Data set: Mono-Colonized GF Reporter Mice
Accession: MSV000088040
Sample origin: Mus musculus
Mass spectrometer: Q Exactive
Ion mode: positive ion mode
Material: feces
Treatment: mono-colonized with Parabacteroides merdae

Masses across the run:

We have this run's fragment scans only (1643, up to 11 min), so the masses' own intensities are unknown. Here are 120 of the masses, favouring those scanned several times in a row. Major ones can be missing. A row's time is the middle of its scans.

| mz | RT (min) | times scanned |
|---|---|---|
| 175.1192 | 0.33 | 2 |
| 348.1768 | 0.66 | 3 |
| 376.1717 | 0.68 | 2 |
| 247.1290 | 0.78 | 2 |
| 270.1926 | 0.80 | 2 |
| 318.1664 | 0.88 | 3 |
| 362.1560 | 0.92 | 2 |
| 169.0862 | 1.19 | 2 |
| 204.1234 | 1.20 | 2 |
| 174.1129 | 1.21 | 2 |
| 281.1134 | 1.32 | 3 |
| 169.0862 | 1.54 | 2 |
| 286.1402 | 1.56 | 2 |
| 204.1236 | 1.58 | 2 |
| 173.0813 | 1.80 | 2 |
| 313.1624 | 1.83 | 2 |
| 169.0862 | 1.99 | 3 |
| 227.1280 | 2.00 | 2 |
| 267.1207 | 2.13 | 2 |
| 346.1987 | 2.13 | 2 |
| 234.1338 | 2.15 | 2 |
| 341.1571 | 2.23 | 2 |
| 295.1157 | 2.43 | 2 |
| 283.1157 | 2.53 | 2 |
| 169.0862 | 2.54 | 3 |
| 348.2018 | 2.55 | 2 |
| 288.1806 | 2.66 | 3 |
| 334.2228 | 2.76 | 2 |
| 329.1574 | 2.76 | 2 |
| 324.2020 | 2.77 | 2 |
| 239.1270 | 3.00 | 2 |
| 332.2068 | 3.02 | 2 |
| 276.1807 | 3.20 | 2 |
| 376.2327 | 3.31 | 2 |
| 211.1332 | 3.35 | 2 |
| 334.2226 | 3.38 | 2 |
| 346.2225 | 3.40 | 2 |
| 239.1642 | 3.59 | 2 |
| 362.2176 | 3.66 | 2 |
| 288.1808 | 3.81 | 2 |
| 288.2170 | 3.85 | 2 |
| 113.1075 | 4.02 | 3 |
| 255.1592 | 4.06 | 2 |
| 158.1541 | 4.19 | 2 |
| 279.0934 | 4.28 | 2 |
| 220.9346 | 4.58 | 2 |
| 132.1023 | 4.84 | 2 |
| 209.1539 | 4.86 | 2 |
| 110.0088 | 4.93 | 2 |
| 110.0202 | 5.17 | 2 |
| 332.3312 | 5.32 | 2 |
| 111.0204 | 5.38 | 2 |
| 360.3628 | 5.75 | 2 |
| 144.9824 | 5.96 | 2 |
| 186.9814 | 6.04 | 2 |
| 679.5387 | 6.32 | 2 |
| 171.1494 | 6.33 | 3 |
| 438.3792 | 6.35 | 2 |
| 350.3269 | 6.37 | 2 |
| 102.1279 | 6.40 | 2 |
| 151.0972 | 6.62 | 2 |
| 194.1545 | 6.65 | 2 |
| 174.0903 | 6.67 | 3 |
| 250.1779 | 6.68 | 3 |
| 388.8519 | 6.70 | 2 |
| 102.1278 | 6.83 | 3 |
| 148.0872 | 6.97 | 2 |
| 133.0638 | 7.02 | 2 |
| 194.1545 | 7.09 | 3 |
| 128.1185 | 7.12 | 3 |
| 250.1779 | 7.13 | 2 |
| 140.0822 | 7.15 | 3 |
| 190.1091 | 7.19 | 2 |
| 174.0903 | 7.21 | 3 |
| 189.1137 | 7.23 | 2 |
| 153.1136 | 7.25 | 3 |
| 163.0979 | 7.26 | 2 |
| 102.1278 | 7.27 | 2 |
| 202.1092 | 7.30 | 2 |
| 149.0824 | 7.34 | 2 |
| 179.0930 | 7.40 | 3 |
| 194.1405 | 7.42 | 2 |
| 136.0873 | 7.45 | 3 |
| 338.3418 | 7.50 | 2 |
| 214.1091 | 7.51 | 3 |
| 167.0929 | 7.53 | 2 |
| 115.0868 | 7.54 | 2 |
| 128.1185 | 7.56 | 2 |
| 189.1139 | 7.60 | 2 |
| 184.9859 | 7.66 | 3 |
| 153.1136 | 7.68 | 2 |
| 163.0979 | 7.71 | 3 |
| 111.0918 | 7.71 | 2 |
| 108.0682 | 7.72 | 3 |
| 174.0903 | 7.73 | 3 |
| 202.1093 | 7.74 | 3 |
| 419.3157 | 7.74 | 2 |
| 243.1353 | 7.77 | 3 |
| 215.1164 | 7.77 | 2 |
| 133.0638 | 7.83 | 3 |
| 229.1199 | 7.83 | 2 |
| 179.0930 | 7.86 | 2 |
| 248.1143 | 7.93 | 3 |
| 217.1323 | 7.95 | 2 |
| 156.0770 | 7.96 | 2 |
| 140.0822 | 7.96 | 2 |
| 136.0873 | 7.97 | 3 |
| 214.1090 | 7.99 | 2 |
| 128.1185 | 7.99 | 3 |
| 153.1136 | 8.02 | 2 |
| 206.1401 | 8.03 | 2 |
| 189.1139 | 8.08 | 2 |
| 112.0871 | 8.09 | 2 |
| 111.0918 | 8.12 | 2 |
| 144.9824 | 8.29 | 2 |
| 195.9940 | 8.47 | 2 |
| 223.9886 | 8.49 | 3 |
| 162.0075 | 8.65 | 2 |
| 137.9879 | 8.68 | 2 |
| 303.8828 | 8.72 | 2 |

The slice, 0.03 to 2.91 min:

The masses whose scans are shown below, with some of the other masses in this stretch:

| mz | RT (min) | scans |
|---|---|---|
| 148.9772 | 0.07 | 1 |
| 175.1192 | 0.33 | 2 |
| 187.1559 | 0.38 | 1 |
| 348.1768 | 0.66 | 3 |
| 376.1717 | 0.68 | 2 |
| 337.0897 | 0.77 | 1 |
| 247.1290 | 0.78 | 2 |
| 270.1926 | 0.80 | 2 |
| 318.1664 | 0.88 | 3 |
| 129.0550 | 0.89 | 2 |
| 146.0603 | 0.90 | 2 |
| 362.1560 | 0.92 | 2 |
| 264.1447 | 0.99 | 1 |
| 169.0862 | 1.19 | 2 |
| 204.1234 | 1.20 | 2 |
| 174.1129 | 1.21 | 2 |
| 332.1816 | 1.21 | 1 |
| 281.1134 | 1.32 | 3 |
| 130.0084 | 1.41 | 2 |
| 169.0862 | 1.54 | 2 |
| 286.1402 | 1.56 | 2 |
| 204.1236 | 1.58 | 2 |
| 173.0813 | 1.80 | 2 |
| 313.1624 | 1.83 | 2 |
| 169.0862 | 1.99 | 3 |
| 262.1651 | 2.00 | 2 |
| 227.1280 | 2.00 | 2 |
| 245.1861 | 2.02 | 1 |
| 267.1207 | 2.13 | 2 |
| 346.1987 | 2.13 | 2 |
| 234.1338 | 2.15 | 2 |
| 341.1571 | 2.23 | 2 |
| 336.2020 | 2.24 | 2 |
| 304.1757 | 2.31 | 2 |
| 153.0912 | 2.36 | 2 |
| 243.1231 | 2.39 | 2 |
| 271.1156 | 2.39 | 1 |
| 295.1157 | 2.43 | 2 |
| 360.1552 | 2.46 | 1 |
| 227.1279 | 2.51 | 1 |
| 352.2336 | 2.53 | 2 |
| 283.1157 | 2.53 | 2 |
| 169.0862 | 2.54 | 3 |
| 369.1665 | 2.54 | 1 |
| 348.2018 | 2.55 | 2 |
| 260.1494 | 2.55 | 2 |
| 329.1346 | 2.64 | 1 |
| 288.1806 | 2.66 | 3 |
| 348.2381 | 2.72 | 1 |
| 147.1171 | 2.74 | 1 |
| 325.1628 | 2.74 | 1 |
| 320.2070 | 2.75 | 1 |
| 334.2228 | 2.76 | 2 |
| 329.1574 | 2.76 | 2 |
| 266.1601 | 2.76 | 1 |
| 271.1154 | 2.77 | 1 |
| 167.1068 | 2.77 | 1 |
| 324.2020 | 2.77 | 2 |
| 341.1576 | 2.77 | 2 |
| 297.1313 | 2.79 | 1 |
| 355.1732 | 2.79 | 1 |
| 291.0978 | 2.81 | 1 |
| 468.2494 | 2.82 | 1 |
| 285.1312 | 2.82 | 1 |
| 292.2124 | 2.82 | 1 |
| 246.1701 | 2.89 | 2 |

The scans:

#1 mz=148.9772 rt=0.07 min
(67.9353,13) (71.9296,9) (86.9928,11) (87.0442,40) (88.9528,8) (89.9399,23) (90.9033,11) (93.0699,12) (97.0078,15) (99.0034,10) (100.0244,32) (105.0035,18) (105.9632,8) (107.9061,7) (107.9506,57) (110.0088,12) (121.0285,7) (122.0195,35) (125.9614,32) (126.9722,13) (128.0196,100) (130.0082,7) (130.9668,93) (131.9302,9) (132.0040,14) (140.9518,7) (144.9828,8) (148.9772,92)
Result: Reads as inorganic or metal-containing ion.

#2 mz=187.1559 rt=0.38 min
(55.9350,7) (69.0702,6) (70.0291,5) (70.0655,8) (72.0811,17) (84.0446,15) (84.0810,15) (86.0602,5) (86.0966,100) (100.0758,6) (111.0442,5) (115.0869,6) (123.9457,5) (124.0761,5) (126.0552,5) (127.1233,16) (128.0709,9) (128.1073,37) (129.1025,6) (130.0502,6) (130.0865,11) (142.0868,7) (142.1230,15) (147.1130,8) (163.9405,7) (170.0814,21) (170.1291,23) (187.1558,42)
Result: [M+H]+ of C8H18N4O; a weak lead is C3:0 Agmatine, CCC(=O)NCCCCNC(=N)N or something close to it.
Chance of each structure for C8H18N4O [M+H]+: C3:0 Agmatine, CCC(=O)NCCCCNC(=N)N 0.33; none of these 0.67
Peaks: 69.0702 = C5H9+ loss of C3H10N4O; 70.0291 = C3H4NO+ loss of C5H15N3; 70.0655 = C4H8N+ loss of C4H11N3O; 72.0811 = C4H10N+ loss of C4H9N3O; 84.0446 = C4H6NO+ loss of C4H13N3; 84.0810 = C5H10N+ loss of C3H9N3O; 86.0602 = C4H8NO+ loss of C4H11N3; 86.0966 = C5H12N+ loss of C3H7N3O; 100.0758 = C5H10NO+ loss of C3H9N3; 115.0869 = C5H11N2O+ loss of C3H8N2; 127.1233 = C7H15N2+ loss of CH4N2O; 128.1073 = C7H14NO+ loss of CH5N3; 129.1025 = C6H13N2O+ loss of C2H6N2; 170.1291 = C8H16N3O+ loss of NH3; 187.1558 = C8H19N4O+ precursor

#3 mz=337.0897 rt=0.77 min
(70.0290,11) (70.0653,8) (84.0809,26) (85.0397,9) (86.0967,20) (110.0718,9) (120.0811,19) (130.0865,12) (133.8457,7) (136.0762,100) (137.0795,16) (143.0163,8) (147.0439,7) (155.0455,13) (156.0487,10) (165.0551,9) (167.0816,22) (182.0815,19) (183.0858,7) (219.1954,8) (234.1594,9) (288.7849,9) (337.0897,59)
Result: Fragments with one fitting formula: 167.0816 C8H11N2O2+, 155.0455 C6H7N2O3+, 136.0762 C8H10NO+, 130.0865 C6H12NO2+, 120.0811 C8H10N+, 86.0967 C5H12N+, 85.0397 C3H5N2O+, 84.0809 C5H10N+, 70.0653 C4H8N+, 70.0290 C3H4NO+. Formula: undetermined. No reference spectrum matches.

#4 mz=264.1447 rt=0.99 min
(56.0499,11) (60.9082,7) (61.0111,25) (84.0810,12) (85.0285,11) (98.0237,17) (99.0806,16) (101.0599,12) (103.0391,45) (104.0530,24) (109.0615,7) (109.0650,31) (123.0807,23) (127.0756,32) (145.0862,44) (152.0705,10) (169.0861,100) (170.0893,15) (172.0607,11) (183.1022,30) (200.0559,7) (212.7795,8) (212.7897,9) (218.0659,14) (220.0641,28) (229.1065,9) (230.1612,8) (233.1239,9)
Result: Tentative composition C11H22NO6+.
Peaks: 56.0499 = C3H6N+; 84.0810 = C5H10N+ loss of C6H12O6; 85.0285 = C4H5O2+ loss of C7H17NO4; 98.0237 = C4H4NO2+; 99.0806 = C6H11O+ loss of C5H11NO5; 101.0599 = C5H9O2+ loss of C6H13NO4; 103.0391 = C4H7O3+ loss of C7H15NO3; 109.0650 = C7H9O+; 123.0807 = C8H11O+; 127.0756 = C7H11O2+ loss of C4H11NO4; 145.0862 = C7H13O3+ loss of C4H9NO3; 152.0705 = C8H10NO2+; 169.0861 = C9H13O3+; 183.1022 = C10H15O3+; 229.1065 = C11H17O5+ loss of H2O + NH3

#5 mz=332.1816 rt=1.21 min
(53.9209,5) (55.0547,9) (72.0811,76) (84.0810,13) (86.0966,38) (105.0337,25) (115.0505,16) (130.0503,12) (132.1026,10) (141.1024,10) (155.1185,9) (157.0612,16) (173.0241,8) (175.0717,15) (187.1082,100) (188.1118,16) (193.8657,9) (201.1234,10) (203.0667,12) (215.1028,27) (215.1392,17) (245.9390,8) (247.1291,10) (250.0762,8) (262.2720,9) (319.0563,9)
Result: Ion C14H26N3O6+, likely [M+H]+ of C14H25N3O6; structure open.
Chance of each structure for C14H25N3O6 [M+H]+: Val-Asp-Val, CC(C)C(N)C(=O)NC(CC(=O)O)C(=O)NC(C(=O)O)C(C)C 0.05; Asp-Val-Val, CC(C)C(NC(=O)C(NC(=O)C(N)CC(=O)O)C(C)C)C(=O)O 0.05; none of these 0.90
Peaks: 55.0547 = C4H7+; 72.0811 = C4H10N+; 84.0810 = C5H10N+; 86.0966 = C5H12N+; 105.0337 = C7H5O+; 115.0505 = C4H7N2O2+; 130.0503 = C5H8NO3+; 132.1026 = C6H14NO2+; 141.1024 = C7H13N2O+ loss of C7H13NO5; 155.1185 = C8H15N2O+ loss of C6H11NO5; 157.0612 = C6H9N2O3+ loss of C8H17NO3; 175.0717 = C6H11N2O4+ loss of C8H15NO2; 187.1082 = C8H15N2O3+ loss of C6H11NO3; 201.1234 = C9H17N2O3+ loss of C5H9NO3; 203.0667 = C7H11N2O5+ loss of C7H15NO; 215.1028 = C9H15N2O4+ loss of C5H11NO2; 215.1392 = C10H19N2O3+ loss of C4H7NO3; 247.1291 = C10H19N2O5+ loss of C4H7NO

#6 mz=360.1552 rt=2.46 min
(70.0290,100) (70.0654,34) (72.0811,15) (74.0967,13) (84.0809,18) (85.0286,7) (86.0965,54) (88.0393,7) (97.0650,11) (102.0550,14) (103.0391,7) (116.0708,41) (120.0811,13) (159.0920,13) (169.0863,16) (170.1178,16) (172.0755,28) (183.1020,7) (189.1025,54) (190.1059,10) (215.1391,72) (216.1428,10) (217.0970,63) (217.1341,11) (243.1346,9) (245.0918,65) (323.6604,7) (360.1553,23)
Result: Composition C18H22N3O5+; not identified further. This ion alone may not settle the call.
Peaks: 70.0290 = C3H4NO+; 70.0654 = C4H8N+; 72.0811 = C4H10N+; 74.0967 = C4H12N+; 84.0809 = C5H10N+; 85.0286 = C4H5O2+; 86.0965 = C5H12N+; 88.0393 = C3H6NO2+; 97.0650 = C6H9O+; 102.0550 = C4H8NO2+; 103.0391 = C4H7O3+; 116.0708 = C5H10NO2+; 120.0811 = C8H10N+; 159.0920 = C10H11N2+; 169.0863 = C9H13O3+ loss of C9H9N3O2; 170.1178 = C9H16NO2+ loss of C9H6N2O3; 172.0755 = C11H10NO+ loss of C7H12N2O4; 183.1020 = C10H15O3+ loss of C8H7N3O2; 189.1025 = C11H13N2O+ loss of C7H9NO4; 217.0970 = C12H13N2O2+ loss of C6H9NO3; 217.1341 = C13H17N2O+ loss of C5H5NO4; 245.0918 = C13H13N2O3+ loss of C5H9NO2; 360.1553 = C18H22N3O5+ precursor

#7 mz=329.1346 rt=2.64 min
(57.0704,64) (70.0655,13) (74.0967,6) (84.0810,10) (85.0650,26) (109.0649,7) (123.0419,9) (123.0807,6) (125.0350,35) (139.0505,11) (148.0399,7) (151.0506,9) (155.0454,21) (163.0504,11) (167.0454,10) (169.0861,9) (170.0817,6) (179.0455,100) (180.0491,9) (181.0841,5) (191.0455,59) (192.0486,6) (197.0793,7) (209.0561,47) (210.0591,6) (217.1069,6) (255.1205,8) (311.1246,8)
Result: Ion C14H21N2O7+, likely [M+H]+ of C14H20N2O7; structure open.
Peaks: 57.0704 = C4H9+; 70.0655 = C4H8N+; 74.0967 = C4H12N+; 84.0810 = C5H10N+; 85.0650 = C5H9O+; 109.0649 = C7H9O+; 123.0807 = C8H11O+; 125.0350 = C5H5N2O2+; 139.0505 = C6H7N2O2+ loss of C8H14O5; 148.0399 = C8H6NO2+ loss of C6H15NO5; 151.0506 = C7H7N2O2+ loss of C7H14O5; 155.0454 = C6H7N2O3+ loss of C8H14O4; 163.0504 = C8H7N2O2+ loss of C6H14O5; 167.0454 = C7H7N2O3+ loss of C7H14O4; 169.0861 = C9H13O3+ loss of C5H8N2O4; 170.0817 = C8H12NO3+ loss of C6H9NO4; 179.0455 = C8H7N2O3+ loss of C6H14O4; 209.0561 = C9H9N2O4+ loss of C5H12O3; 217.1069 = C10H17O5+ loss of C4H4N2O2; 311.1246 = C14H19N2O6+ loss of H2O

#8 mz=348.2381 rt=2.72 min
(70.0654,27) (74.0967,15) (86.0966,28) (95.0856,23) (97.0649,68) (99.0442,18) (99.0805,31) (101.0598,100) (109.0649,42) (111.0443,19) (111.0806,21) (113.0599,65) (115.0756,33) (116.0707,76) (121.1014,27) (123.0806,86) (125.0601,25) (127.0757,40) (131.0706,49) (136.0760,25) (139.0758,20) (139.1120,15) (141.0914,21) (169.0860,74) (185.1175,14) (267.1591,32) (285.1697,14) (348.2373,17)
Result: Tentative composition C17H34NO6+.
Peaks: 95.0856 = C7H11+; 97.0649 = C6H9O+; 99.0442 = C5H7O2+; 99.0805 = C6H11O+; 101.0598 = C5H9O2+; 109.0649 = C7H9O+; 111.0443 = C6H7O2+; 111.0806 = C7H11O+; 113.0599 = C6H9O2+; 115.0756 = C6H11O2+; 121.1014 = C9H13+; 123.0806 = C8H11O+; 125.0601 = C7H9O2+; 127.0757 = C7H11O2+; 131.0706 = C6H11O3+; 139.0758 = C8H11O2+; 139.1120 = C9H15O+; 141.0914 = C8H13O2+; 169.0860 = C9H13O3+; 185.1175 = C10H17O3+ loss of C7H17NO3; 267.1591 = C15H23O4+; 285.1697 = C15H25O5+; 348.2373 = C17H34NO6+ precursor

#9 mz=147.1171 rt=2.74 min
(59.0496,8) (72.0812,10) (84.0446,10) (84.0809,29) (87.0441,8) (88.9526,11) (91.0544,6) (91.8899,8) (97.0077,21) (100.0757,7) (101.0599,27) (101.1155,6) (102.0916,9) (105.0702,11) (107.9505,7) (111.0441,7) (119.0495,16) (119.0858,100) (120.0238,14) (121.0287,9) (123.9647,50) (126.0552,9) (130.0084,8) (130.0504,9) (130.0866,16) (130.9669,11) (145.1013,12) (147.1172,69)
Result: Losses from the precursor: C2H4 to 119.0858, C3H6 to 105.0702. Fragments with one fitting formula: 145.1013 C11H13+, 119.0858 C9H11+, 105.0702 C8H9+, 91.0544 C7H7+. Formula: undetermined. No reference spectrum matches.

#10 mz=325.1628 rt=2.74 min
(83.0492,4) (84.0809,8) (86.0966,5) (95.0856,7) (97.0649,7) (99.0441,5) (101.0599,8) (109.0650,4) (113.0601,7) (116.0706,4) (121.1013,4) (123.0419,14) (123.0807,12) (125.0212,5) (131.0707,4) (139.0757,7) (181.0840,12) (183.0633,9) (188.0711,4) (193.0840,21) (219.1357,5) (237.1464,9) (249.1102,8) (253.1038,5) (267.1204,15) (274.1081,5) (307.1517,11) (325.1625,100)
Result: Losses from the precursor: H2O to 307.1517. Fragments with one fitting formula: 131.0707 C6H11O3+, 123.0807 C8H11O+, 121.1013 C9H13+, 116.0706 C5H10NO2+, 113.0601 C6H9O2+, 109.0650 C7H9O+, 101.0599 C5H9O2+, 99.0441 C5H7O2+, 97.0649 C6H9O+, 95.0856 C7H11+, 86.0966 C5H12N+, 84.0809 C5H10N+, 83.0492 C5H7O+. Formula: undetermined. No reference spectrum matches.

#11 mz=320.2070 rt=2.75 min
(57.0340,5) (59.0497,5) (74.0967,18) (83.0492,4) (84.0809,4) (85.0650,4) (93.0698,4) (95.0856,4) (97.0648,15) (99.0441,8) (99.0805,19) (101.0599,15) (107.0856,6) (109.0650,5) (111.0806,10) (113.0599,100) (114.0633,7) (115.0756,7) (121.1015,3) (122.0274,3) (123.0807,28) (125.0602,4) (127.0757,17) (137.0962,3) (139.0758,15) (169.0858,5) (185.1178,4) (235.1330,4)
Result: Ion C15H30NO6+, likely [M+NH4]+ of C15H26O6; structure open.
Chance of each structure for C15H26O6 [M+NH4]+: CC1(C)OCC(C2OC(C)(C)OC2C2COC(C)(C)O2)O1 0.15; COC1(C)C(C)(C2COC(C)(C)O2)OC2(C)OCOC21C 0.08; C=CC(O)(C1COC(C)(C)O1)C(OC)C1COC(C)(C)O1 0.03; none of these 0.74
Peaks: 57.0340 = C3H5O+; 59.0497 = C3H7O+; 85.0650 = C5H9O+; 95.0856 = C7H11+; 97.0648 = C6H9O+; 99.0441 = C5H7O2+; 99.0805 = C6H11O+; 101.0599 = C5H9O2+; 107.0856 = C8H11+; 109.0650 = C7H9O+; 111.0806 = C7H11O+; 113.0599 = C6H9O2+; 115.0756 = C6H11O2+; 123.0807 = C8H11O+; 125.0602 = C7H9O2+; 127.0757 = C7H11O2+ loss of C8H19NO4; 139.0758 = C8H11O2+; 169.0858 = C9H13O3+; 235.1330 = C14H19O3+

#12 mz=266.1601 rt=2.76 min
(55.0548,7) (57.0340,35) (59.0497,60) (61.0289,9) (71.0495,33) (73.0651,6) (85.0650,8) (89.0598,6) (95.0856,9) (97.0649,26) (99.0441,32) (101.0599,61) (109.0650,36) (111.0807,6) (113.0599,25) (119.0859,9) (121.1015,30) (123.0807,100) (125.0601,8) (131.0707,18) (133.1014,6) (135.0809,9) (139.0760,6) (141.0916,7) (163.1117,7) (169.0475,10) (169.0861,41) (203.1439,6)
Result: Ion C11H24NO6+, likely [M+NH4]+ of C11H20O6; structure open.
Peaks: 55.0548 = C4H7+; 57.0340 = C3H5O+; 59.0497 = C3H7O+; 61.0289 = C2H5O2+; 71.0495 = C4H7O+ loss of C7H17NO5; 73.0651 = C4H9O+ loss of C7H15NO5; 85.0650 = C5H9O+ loss of C6H15NO5; 89.0598 = C4H9O2+ loss of C7H15NO4; 95.0856 = C7H11+; 97.0649 = C6H9O+; 99.0441 = C5H7O2+; 101.0599 = C5H9O2+ loss of C6H15NO4; 109.0650 = C7H9O+; 111.0807 = C7H11O+; 113.0599 = C6H9O2+; 119.0859 = C9H11+; 121.1015 = C9H13+; 123.0807 = C8H11O+; 125.0601 = C7H9O2+; 131.0707 = C6H11O3+ loss of C5H13NO3; 133.1014 = C10H13+; 135.0809 = C9H11O+; 139.0760 = C8H11O2+; 141.0916 = C8H13O2+; 169.0861 = C9H13O3+

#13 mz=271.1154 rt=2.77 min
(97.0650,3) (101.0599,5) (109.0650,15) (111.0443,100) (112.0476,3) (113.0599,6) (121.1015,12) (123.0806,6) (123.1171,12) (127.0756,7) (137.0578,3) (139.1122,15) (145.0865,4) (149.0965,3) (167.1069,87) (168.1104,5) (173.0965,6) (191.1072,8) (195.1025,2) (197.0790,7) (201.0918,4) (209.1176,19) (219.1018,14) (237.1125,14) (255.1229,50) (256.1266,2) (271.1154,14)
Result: Elutes with scan 12, and together they fit one molecule, C11H20O6, as [M+NH4]+ there and [M+Na]+ here. That would make the ion C11H20NaO6+.
Peaks: 101.0599 = C5H9O2+ loss of C6H11NaO4; 109.0650 = C7H9O+; 111.0443 = C6H7O2+; 113.0599 = C6H9O2+ loss of C5H11NaO4; 121.1015 = C9H13+; 123.0806 = C8H11O+; 123.1171 = C9H15+ loss of C2H5NaO6; 127.0756 = C7H11O2+ loss of C4H9NaO4; 139.1122 = C9H15O+ loss of C2H5NaO5; 145.0865 = C7H13O3+ loss of C4H7NaO3; 167.1069 = C10H15O2+; 197.0790 = C8H14NaO4+ loss of C3H6O2; 271.1154 = C11H20NaO6+ precursor

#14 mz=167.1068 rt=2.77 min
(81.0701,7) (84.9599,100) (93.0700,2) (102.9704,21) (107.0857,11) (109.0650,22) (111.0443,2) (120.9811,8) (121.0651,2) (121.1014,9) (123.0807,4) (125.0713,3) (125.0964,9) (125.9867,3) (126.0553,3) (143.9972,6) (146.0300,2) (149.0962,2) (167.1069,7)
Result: Ion C10H15O2+, likely [M+H]+ of C10H14O2; structure open. Much of the strong signal is not assigned to this ion.

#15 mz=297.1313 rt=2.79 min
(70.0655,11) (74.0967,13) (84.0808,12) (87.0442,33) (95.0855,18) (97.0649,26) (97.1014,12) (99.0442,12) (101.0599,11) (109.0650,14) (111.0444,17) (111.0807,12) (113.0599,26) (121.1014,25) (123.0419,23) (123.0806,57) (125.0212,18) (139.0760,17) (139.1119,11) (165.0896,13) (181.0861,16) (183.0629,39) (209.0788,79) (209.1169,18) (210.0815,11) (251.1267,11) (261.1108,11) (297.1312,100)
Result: Losses from the precursor: 2 H2O to 261.1108, CH2O2 to 251.1267, C5H8O4 to 165.0896. Fragments with one fitting formula: 139.1119 C9H15O+, 139.0760 C8H11O2+, 123.0806 C8H11O+, 121.1014 C9H13+, 113.0599 C6H9O2+, 111.0807 C7H11O+, 111.0444 C6H7O2+, 109.0650 C7H9O+, 101.0599 C5H9O2+, 99.0442 C5H7O2+, 97.1014 C7H13+, 97.0649 C6H9O+, 95.0855 C7H11+, 87.0442 C4H7O2+, 84.0808 C5H10N+, 74.0967 C4H12N+, 70.0655 C4H8N+. Formula: undetermined. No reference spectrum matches.

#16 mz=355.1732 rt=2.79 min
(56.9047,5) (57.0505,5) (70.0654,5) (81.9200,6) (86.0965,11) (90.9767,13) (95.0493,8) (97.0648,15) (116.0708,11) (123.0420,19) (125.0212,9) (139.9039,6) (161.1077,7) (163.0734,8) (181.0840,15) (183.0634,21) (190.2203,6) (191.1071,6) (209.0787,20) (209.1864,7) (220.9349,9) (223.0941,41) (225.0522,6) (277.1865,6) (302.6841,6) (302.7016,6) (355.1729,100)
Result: Fragments with one fitting formula: 161.1077 C10H13N2+, 116.0708 C5H10NO2+, 97.0648 C6H9O+, 95.0493 C6H7O+, 86.0965 C5H12N+, 70.0654 C4H8N+. Formula candidates: C14H23N6O5+, score 0.11. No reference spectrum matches.

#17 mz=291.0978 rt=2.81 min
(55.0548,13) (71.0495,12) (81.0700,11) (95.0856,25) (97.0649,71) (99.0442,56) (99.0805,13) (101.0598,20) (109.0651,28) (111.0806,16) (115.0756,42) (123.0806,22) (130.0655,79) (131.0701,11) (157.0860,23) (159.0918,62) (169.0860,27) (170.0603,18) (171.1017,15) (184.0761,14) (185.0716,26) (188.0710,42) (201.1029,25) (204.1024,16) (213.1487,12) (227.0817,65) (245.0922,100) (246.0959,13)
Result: Tentatively Malonyltryptophan, O=C(O)CC(=O)NC(Cc1c[nH]c2ccccc12)C(=O)O (C14H14N2O5, [M+H]+). Likely class: Carboxylic acids and derivatives.
Chance of each structure for C14H14N2O5 [M+H]+: Malonyltryptophan, O=C(O)CC(=O)NC(Cc1c[nH]c2ccccc12)C(=O)O 0.50; none of these 0.50
Peaks: 55.0548 = C4H7+; 71.0495 = C4H7O+; 81.0700 = C6H9+; 95.0856 = C7H11+ loss of C7H4N2O5; 97.0649 = C6H9O+ loss of C8H6N2O4; 99.0442 = C5H7O2+ loss of C9H8N2O3; 99.0805 = C6H11O+ loss of C8H4N2O4; 101.0598 = C5H9O2+ loss of C9H6N2O3; 109.0651 = C7H9O+ loss of C7H6N2O4; 111.0806 = C7H11O+ loss of C7H4N2O4; 115.0756 = C6H11O2+ loss of C8H4N2O3; 123.0806 = C8H11O+ loss of C6H4N2O4; 130.0655 = C9H8N+ loss of C5H7NO5; 159.0918 = C10H11N2+ loss of C4H4O5; 170.0603 = C11H8NO+ loss of C3H7NO4; 184.0761 = C12H10NO+ loss of C2H5NO4; 185.0716 = C11H9N2O+ loss of C3H6O4; 188.0710 = C11H10NO2+ loss of C3H5NO3; 201.1029 = C12H13N2O+ loss of C2H2O4; 204.1024 = C12H14NO2+ loss of C2HNO3; 227.0817 = C13H11N2O2+ loss of CH2O2 + H2O; 245.0922 = C13H13N2O3+ loss of CH2O2

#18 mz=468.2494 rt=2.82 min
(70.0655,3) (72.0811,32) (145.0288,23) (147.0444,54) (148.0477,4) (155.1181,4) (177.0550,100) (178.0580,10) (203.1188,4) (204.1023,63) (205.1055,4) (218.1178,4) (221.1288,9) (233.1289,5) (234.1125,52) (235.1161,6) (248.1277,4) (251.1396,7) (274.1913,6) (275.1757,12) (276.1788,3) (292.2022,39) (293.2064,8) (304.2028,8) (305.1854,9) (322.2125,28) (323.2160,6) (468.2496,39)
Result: [M+H]+ of C26H33N3O5; a weak lead is COc1cc(C=CC(=O)NCCCCN(CCCN)C(=O)C=Cc2ccc(O)cc2)ccc1O or something close to it.
Chance of each structure for C26H33N3O5 [M+H]+: COc1cc(C=CC(=O)NCCCCN(CCCN)C(=O)C=Cc2ccc(O)cc2)ccc1O 0.12; COc1cc(C=CC(=O)NCCCCNCCCNC(=O)C=Cc2ccc(O)cc2)ccc1O 0.11; COc1cc(C=CC(=O)N(CCCCN)CCCNC(=O)C=Cc2ccc(O)cc2)ccc1O 0.10; COc1cc(C=CC(=O)NCCCNCCCCNC(=O)C=Cc2ccc(O)cc2)ccc1O 0.05; none of these 0.62
Peaks: 72.0811 = C4H10N+; 145.0288 = C9H5O2+; 147.0444 = C9H7O2+; 177.0550 = C10H9O3+; 203.1188 = C12H15N2O+; 204.1023 = C12H14NO2+; 221.1288 = C12H17N2O2+; 233.1289 = C13H17N2O2+; 234.1125 = C13H16NO3+; 251.1396 = C13H19N2O3+; 274.1913 = C16H24N3O+ loss of C10H10O4; 275.1757 = C16H23N2O2+ loss of C10H11NO3; 292.2022 = C16H26N3O2+ loss of C10H8O3; 304.2028 = C17H26N3O2+ loss of C9H8O3; 305.1854 = C17H25N2O3+ loss of C9H9NO2; 322.2125 = C17H28N3O3+ loss of C9H6O2; 468.2496 = C26H34N3O5+ precursor

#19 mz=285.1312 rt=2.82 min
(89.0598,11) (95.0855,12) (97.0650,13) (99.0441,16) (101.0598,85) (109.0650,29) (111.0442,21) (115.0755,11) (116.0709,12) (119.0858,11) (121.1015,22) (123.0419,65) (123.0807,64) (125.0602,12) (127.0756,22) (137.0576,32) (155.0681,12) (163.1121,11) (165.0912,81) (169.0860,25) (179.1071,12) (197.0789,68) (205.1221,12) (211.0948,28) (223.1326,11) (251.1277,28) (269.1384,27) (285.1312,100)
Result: Tentative composition C12H22NaO6+. This scan alone may not settle the call.
Peaks: 89.0598 = C4H9O2+ loss of C8H13NaO4; 95.0855 = C7H11+ loss of C5H11NaO6; 97.0650 = C6H9O+ loss of C6H13NaO5; 99.0441 = C5H7O2+ loss of C7H15NaO4; 101.0598 = C5H9O2+ loss of C7H13NaO4; 109.0650 = C7H9O+; 111.0442 = C6H7O2+; 115.0755 = C6H11O2+ loss of C6H11NaO4; 119.0858 = C9H11+; 121.1015 = C9H13+; 123.0419 = C5H8NaO2+ loss of C7H14O4; 123.0807 = C8H11O+; 125.0602 = C7H9O2+; 127.0756 = C7H11O2+ loss of C5H11NaO4; 137.0576 = C6H10NaO2+ loss of C6H12O4; 155.0681 = C6H12NaO3+ loss of C6H10O3; 163.1121 = C11H15O+; 165.0912 = C10H13O2+; 169.0860 = C9H13O3+; 179.1071 = C11H15O2+; 197.0789 = C8H14NaO4+ loss of C4H8O2; 211.0948 = C9H16NaO4+ loss of C3H6O2; 285.1312 = C12H22NaO6+ precursor

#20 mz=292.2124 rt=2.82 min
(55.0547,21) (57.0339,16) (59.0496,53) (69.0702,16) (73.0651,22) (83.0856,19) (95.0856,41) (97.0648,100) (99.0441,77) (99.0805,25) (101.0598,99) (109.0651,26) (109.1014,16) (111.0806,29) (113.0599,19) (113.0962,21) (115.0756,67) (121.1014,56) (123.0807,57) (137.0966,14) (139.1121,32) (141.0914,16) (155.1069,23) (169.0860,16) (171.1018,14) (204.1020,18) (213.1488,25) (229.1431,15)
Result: Ion C14H30NO5+, likely [M+NH4]+ of C14H26O5; structure open.
Peaks: 55.0547 = C4H7+; 57.0339 = C3H5O+; 59.0496 = C3H7O+; 69.0702 = C5H9+; 73.0651 = C4H9O+; 83.0856 = C6H11+; 95.0856 = C7H11+; 97.0648 = C6H9O+; 99.0441 = C5H7O2+; 99.0805 = C6H11O+ loss of C8H19NO4; 101.0598 = C5H9O2+ loss of C9H21NO3; 109.0651 = C7H9O+; 109.1014 = C8H13+; 111.0806 = C7H11O+; 113.0599 = C6H9O2+; 113.0962 = C7H13O+ loss of C7H17NO4; 115.0756 = C6H11O2+ loss of C8H19NO3; 121.1014 = C9H13+; 123.0807 = C8H11O+; 137.0966 = C9H13O+; 139.1121 = C9H15O+; 141.0914 = C8H13O2+; 155.1069 = C9H15O2+; 213.1488 = C12H21O3+; 229.1431 = C12H21O4+

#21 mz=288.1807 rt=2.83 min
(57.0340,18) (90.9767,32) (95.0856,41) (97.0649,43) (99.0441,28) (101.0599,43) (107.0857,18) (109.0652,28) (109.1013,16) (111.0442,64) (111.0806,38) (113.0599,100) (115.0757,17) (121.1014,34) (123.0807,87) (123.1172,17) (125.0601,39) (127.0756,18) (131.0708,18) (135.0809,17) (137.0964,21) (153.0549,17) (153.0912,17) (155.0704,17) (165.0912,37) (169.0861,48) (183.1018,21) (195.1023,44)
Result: Ion C14H26NO5+, likely [M+NH4]+ of C14H22O5; structure open.
Peaks: 57.0340 = C3H5O+; 95.0856 = C7H11+ loss of C7H15NO5; 97.0649 = C6H9O+ loss of C8H17NO4; 99.0441 = C5H7O2+ loss of C9H19NO3; 101.0599 = C5H9O2+ loss of C9H17NO3; 107.0857 = C8H11+ loss of C6H15NO5; 109.0652 = C7H9O+ loss of C7H17NO4; 109.1013 = C8H13+ loss of C6H13NO5; 111.0442 = C6H7O2+ loss of C8H19NO3; 111.0806 = C7H11O+ loss of C7H15NO4; 113.0599 = C6H9O2+ loss of C8H17NO3; 115.0757 = C6H11O2+ loss of C8H15NO3; 121.1014 = C9H13+ loss of C5H13NO5; 123.0807 = C8H11O+ loss of C6H15NO4; 123.1172 = C9H15+ loss of C5H11NO5; 125.0601 = C7H9O2+ loss of C7H17NO3; 127.0756 = C7H11O2+ loss of C7H15NO3; 131.0708 = C6H11O3+ loss of C8H15NO2; 135.0809 = C9H11O+; 137.0964 = C9H13O+ loss of C5H13NO4; 153.0549 = C8H9O3+; 153.0912 = C9H13O2+ loss of C5H13NO3; 155.0704 = C8H11O3+ loss of C6H15NO2; 169.0861 = C9H13O3+ loss of C5H13NO2; 183.1018 = C10H15O3+ loss of C4H11NO2; 195.1023 = C11H15O3+

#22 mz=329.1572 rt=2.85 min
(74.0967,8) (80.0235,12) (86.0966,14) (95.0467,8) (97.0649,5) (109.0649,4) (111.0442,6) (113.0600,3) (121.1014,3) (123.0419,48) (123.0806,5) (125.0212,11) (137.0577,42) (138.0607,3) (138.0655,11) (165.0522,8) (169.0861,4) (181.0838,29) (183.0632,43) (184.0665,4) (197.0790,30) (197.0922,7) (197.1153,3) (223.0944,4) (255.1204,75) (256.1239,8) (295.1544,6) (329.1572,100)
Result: Fragments with one fitting formula: 123.0806 C8H11O+, 111.0442 C6H7O2+, 109.0649 C7H9O+, 97.0649 C6H9O+, 86.0966 C5H12N+, 74.0967 C4H12N+. Formula: undetermined. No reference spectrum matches.

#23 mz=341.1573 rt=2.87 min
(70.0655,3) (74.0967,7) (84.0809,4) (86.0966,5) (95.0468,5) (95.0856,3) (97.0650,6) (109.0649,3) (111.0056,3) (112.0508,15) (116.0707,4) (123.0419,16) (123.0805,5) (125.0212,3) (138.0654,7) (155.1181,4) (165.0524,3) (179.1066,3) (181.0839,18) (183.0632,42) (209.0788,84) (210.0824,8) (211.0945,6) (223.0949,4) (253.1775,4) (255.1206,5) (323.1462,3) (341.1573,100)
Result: Ion C15H26NaO7+, likely [M+Na]+ of C15H26O7; structure open.
Peaks: 95.0468 = C4H8NaO+; 97.0650 = C6H9O+; 111.0056 = C3H4NaO3+; 123.0419 = C5H8NaO2+; 123.0805 = C8H11O+; 181.0839 = C8H14NaO3+ loss of C7H12O4; 183.0632 = C7H12NaO4+ loss of C8H14O3; 209.0788 = C9H14NaO4+ loss of C6H12O3; 211.0945 = C9H16NaO4+ loss of C6H10O3; 223.0949 = C10H16NaO4+ loss of C5H10O3; 253.1775 = C13H26NaO3+ loss of C2O4; 255.1206 = C11H20NaO5+ loss of C4H6O2; 341.1573 = C15H26NaO7+ precursor

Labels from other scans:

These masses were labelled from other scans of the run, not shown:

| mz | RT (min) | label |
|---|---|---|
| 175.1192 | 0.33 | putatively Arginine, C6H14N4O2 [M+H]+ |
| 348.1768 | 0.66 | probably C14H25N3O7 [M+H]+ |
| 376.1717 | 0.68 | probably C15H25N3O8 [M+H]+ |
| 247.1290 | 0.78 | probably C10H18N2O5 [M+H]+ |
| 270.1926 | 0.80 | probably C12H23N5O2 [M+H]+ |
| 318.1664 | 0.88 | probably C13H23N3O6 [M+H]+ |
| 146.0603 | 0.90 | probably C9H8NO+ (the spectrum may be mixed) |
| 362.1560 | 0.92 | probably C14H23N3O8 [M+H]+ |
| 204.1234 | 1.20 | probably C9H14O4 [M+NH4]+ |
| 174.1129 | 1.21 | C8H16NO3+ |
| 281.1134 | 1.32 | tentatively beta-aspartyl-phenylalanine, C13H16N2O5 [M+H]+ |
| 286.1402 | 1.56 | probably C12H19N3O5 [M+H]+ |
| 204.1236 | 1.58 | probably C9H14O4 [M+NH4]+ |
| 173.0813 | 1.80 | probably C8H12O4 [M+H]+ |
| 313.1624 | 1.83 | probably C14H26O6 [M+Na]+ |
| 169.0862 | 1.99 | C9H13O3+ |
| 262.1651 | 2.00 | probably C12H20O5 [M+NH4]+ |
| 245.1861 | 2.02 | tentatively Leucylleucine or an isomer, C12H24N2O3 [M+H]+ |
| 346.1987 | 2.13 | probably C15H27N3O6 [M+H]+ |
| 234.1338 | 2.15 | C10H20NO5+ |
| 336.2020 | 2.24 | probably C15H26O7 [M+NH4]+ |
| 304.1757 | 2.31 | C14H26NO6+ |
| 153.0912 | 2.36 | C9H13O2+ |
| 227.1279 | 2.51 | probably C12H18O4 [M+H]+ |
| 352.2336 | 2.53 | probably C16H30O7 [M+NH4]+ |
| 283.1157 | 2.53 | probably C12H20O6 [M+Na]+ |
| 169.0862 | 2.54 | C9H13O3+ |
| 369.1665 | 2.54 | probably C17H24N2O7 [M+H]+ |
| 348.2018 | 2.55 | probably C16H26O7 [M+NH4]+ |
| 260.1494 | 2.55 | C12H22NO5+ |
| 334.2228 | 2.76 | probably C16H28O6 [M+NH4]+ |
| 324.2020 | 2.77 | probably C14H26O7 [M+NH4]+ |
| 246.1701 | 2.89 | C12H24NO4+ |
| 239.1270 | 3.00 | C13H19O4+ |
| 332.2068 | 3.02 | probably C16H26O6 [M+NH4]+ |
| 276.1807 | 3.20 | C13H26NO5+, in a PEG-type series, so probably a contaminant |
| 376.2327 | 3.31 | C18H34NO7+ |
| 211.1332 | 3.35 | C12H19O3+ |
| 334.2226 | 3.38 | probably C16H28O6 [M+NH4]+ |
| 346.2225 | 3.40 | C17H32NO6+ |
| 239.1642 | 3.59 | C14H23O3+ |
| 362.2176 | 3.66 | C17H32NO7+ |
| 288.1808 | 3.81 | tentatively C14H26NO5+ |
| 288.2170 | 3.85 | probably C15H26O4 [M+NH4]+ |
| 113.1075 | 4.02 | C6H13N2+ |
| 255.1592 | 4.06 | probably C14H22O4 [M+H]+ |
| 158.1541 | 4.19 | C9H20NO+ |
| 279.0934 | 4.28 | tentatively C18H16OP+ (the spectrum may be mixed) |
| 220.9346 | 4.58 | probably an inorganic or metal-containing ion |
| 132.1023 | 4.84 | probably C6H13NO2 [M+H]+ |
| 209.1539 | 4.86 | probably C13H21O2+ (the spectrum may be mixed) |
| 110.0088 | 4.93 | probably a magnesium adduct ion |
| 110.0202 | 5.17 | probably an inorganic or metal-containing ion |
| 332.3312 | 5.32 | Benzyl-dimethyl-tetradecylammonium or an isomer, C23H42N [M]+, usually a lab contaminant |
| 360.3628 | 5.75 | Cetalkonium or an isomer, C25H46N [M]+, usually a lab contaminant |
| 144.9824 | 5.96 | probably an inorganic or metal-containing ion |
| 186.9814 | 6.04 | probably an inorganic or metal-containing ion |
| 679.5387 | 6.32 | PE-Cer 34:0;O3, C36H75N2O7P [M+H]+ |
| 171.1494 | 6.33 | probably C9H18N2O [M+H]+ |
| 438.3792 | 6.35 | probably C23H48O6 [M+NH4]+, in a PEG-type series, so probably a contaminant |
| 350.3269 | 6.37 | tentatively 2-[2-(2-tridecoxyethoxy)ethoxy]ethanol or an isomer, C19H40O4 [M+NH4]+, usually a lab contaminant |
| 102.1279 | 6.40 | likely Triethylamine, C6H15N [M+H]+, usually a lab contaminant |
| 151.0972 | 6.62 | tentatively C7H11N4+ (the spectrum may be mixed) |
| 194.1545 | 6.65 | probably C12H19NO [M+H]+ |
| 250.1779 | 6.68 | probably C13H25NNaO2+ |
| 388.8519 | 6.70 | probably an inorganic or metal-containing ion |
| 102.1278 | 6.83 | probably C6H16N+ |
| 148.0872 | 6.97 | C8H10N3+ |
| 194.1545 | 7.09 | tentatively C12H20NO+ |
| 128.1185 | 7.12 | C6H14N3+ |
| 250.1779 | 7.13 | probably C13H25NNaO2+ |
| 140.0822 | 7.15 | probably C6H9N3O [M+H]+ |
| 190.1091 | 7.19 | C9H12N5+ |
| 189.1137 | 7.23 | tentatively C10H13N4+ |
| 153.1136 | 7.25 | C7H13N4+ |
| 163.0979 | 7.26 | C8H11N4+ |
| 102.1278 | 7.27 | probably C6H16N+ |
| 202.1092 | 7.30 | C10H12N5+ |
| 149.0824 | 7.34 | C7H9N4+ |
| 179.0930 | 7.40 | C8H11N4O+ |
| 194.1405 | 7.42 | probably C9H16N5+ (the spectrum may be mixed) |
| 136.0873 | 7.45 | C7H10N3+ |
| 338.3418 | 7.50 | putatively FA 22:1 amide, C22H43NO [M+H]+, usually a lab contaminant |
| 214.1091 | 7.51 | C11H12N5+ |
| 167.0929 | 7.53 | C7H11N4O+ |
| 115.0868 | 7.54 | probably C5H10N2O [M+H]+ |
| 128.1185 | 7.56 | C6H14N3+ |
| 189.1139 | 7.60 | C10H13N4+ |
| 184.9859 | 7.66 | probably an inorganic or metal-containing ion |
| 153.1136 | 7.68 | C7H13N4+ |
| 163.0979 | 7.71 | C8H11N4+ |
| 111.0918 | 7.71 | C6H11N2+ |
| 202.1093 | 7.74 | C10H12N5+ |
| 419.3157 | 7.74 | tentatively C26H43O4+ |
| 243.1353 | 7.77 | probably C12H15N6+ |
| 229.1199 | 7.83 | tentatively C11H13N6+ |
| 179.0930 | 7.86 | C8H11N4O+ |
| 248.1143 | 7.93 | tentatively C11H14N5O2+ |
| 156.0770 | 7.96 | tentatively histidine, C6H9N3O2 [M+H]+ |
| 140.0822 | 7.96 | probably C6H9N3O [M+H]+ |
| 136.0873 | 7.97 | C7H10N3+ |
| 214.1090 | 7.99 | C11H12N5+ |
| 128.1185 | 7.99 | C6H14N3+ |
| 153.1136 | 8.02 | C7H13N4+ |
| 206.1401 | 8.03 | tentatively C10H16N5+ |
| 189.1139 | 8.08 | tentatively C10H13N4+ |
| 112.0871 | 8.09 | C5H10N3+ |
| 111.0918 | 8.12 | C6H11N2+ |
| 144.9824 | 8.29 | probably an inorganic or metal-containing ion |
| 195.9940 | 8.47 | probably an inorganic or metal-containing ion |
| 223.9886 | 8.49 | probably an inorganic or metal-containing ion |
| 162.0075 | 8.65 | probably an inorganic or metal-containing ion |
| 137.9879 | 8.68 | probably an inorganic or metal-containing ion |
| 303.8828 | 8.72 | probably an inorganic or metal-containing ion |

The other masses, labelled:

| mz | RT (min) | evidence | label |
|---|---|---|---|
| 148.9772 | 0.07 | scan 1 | probably an inorganic or metal-containing ion |
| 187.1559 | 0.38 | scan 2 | tentatively C3:0 Agmatine or an isomer, C8H18N4O [M+H]+ |
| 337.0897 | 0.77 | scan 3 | unknown |
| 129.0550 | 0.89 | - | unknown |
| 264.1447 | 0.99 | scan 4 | tentatively C11H22NO6+ |
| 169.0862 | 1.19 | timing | probably [M+H-H2O]+ of the molecule that gives 204.1234 (C9H14O4) |
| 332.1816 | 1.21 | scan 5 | probably C14H25N3O6 [M+H]+ |
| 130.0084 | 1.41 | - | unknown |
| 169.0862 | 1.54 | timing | probably [M+H-H2O]+ of the molecule that gives 204.1236 (C9H14O4) |
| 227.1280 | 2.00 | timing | probably [M+H-H2O]+ of the molecule that gives 262.1651 (C12H20O5) |
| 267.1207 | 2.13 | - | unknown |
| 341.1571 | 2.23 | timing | probably [M+Na]+ of the molecule that gives 336.2020 (C15H26O7) |
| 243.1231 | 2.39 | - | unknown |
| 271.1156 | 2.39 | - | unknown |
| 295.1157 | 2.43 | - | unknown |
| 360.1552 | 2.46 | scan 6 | probably C18H22N3O5+ |
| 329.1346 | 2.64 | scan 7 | probably C14H20N2O7 [M+H]+ |
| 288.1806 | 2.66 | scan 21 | probably C14H22O5 [M+NH4]+ |
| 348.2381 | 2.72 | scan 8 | tentatively C17H34NO6+ |
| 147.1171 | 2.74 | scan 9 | unknown |
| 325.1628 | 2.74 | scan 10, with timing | probably [M+Na]+ of the molecule that gives 320.2070 (C15H26O6) |
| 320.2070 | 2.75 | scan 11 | probably C15H26O6 [M+NH4]+ |
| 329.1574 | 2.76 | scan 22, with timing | probably [M+Na]+ of the molecule that gives 324.2020 (C14H26O7) |
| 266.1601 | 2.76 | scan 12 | probably C11H20O6 [M+NH4]+ |
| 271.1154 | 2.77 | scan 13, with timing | probably [M+Na]+ of the molecule that gives 266.1601 (C11H20O6) |
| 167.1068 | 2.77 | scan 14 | probably C10H14O2 [M+H]+ (the spectrum may be mixed) |
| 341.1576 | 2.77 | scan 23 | probably C15H26O7 [M+Na]+ |
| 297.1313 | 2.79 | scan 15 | unknown |
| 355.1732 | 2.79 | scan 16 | unknown |
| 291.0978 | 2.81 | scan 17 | tentatively Malonyltryptophan, C14H14N2O5 [M+H]+ |
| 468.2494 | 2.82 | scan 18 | tentatively COc1cc(C=CC(=O)NCCCCN(CCCN)C(=O)C=Cc2ccc(O)cc2)ccc1O or an isomer, C26H33N3O5 [M+H]+ |
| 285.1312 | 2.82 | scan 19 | tentatively C12H22NaO6+ |
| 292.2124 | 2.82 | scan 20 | probably C14H26O5 [M+NH4]+ |
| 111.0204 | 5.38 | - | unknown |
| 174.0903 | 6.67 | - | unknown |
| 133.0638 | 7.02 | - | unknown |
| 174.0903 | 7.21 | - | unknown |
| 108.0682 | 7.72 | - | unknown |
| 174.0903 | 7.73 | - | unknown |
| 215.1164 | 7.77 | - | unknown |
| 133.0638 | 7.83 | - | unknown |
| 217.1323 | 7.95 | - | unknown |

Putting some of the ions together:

- At 1.20 min, 2 masses probably come from one molecule, C9H14O4: 204.1234 [M+NH4]+ and 169.0862 [M+H-H2O]+.
- At 1.58 min, 2 masses probably come from one molecule, C9H14O4: 204.1236 [M+NH4]+ and 169.0862 [M+H-H2O]+.
- At 2.00 min, 2 masses probably come from one molecule, C12H20O5: 262.1651 [M+NH4]+ and 227.1280 [M+H-H2O]+.
- At 2.24 min, 2 masses probably come from one molecule, C15H26O7: 336.2020 [M+NH4]+ and 341.1571 [M+Na]+.
- At 2.75 min, 2 masses probably come from one molecule, C15H26O6: 320.2070 [M+NH4]+ and 325.1628 [M+Na]+.
- At 2.76 min, 2 masses probably come from one molecule, C11H20O6: 266.1601 [M+NH4]+ and 271.1154 [M+Na]+.
- At 2.77 min, 2 masses probably come from one molecule, C14H26O7: 324.2020 [M+NH4]+ and 329.1574 [M+Na]+.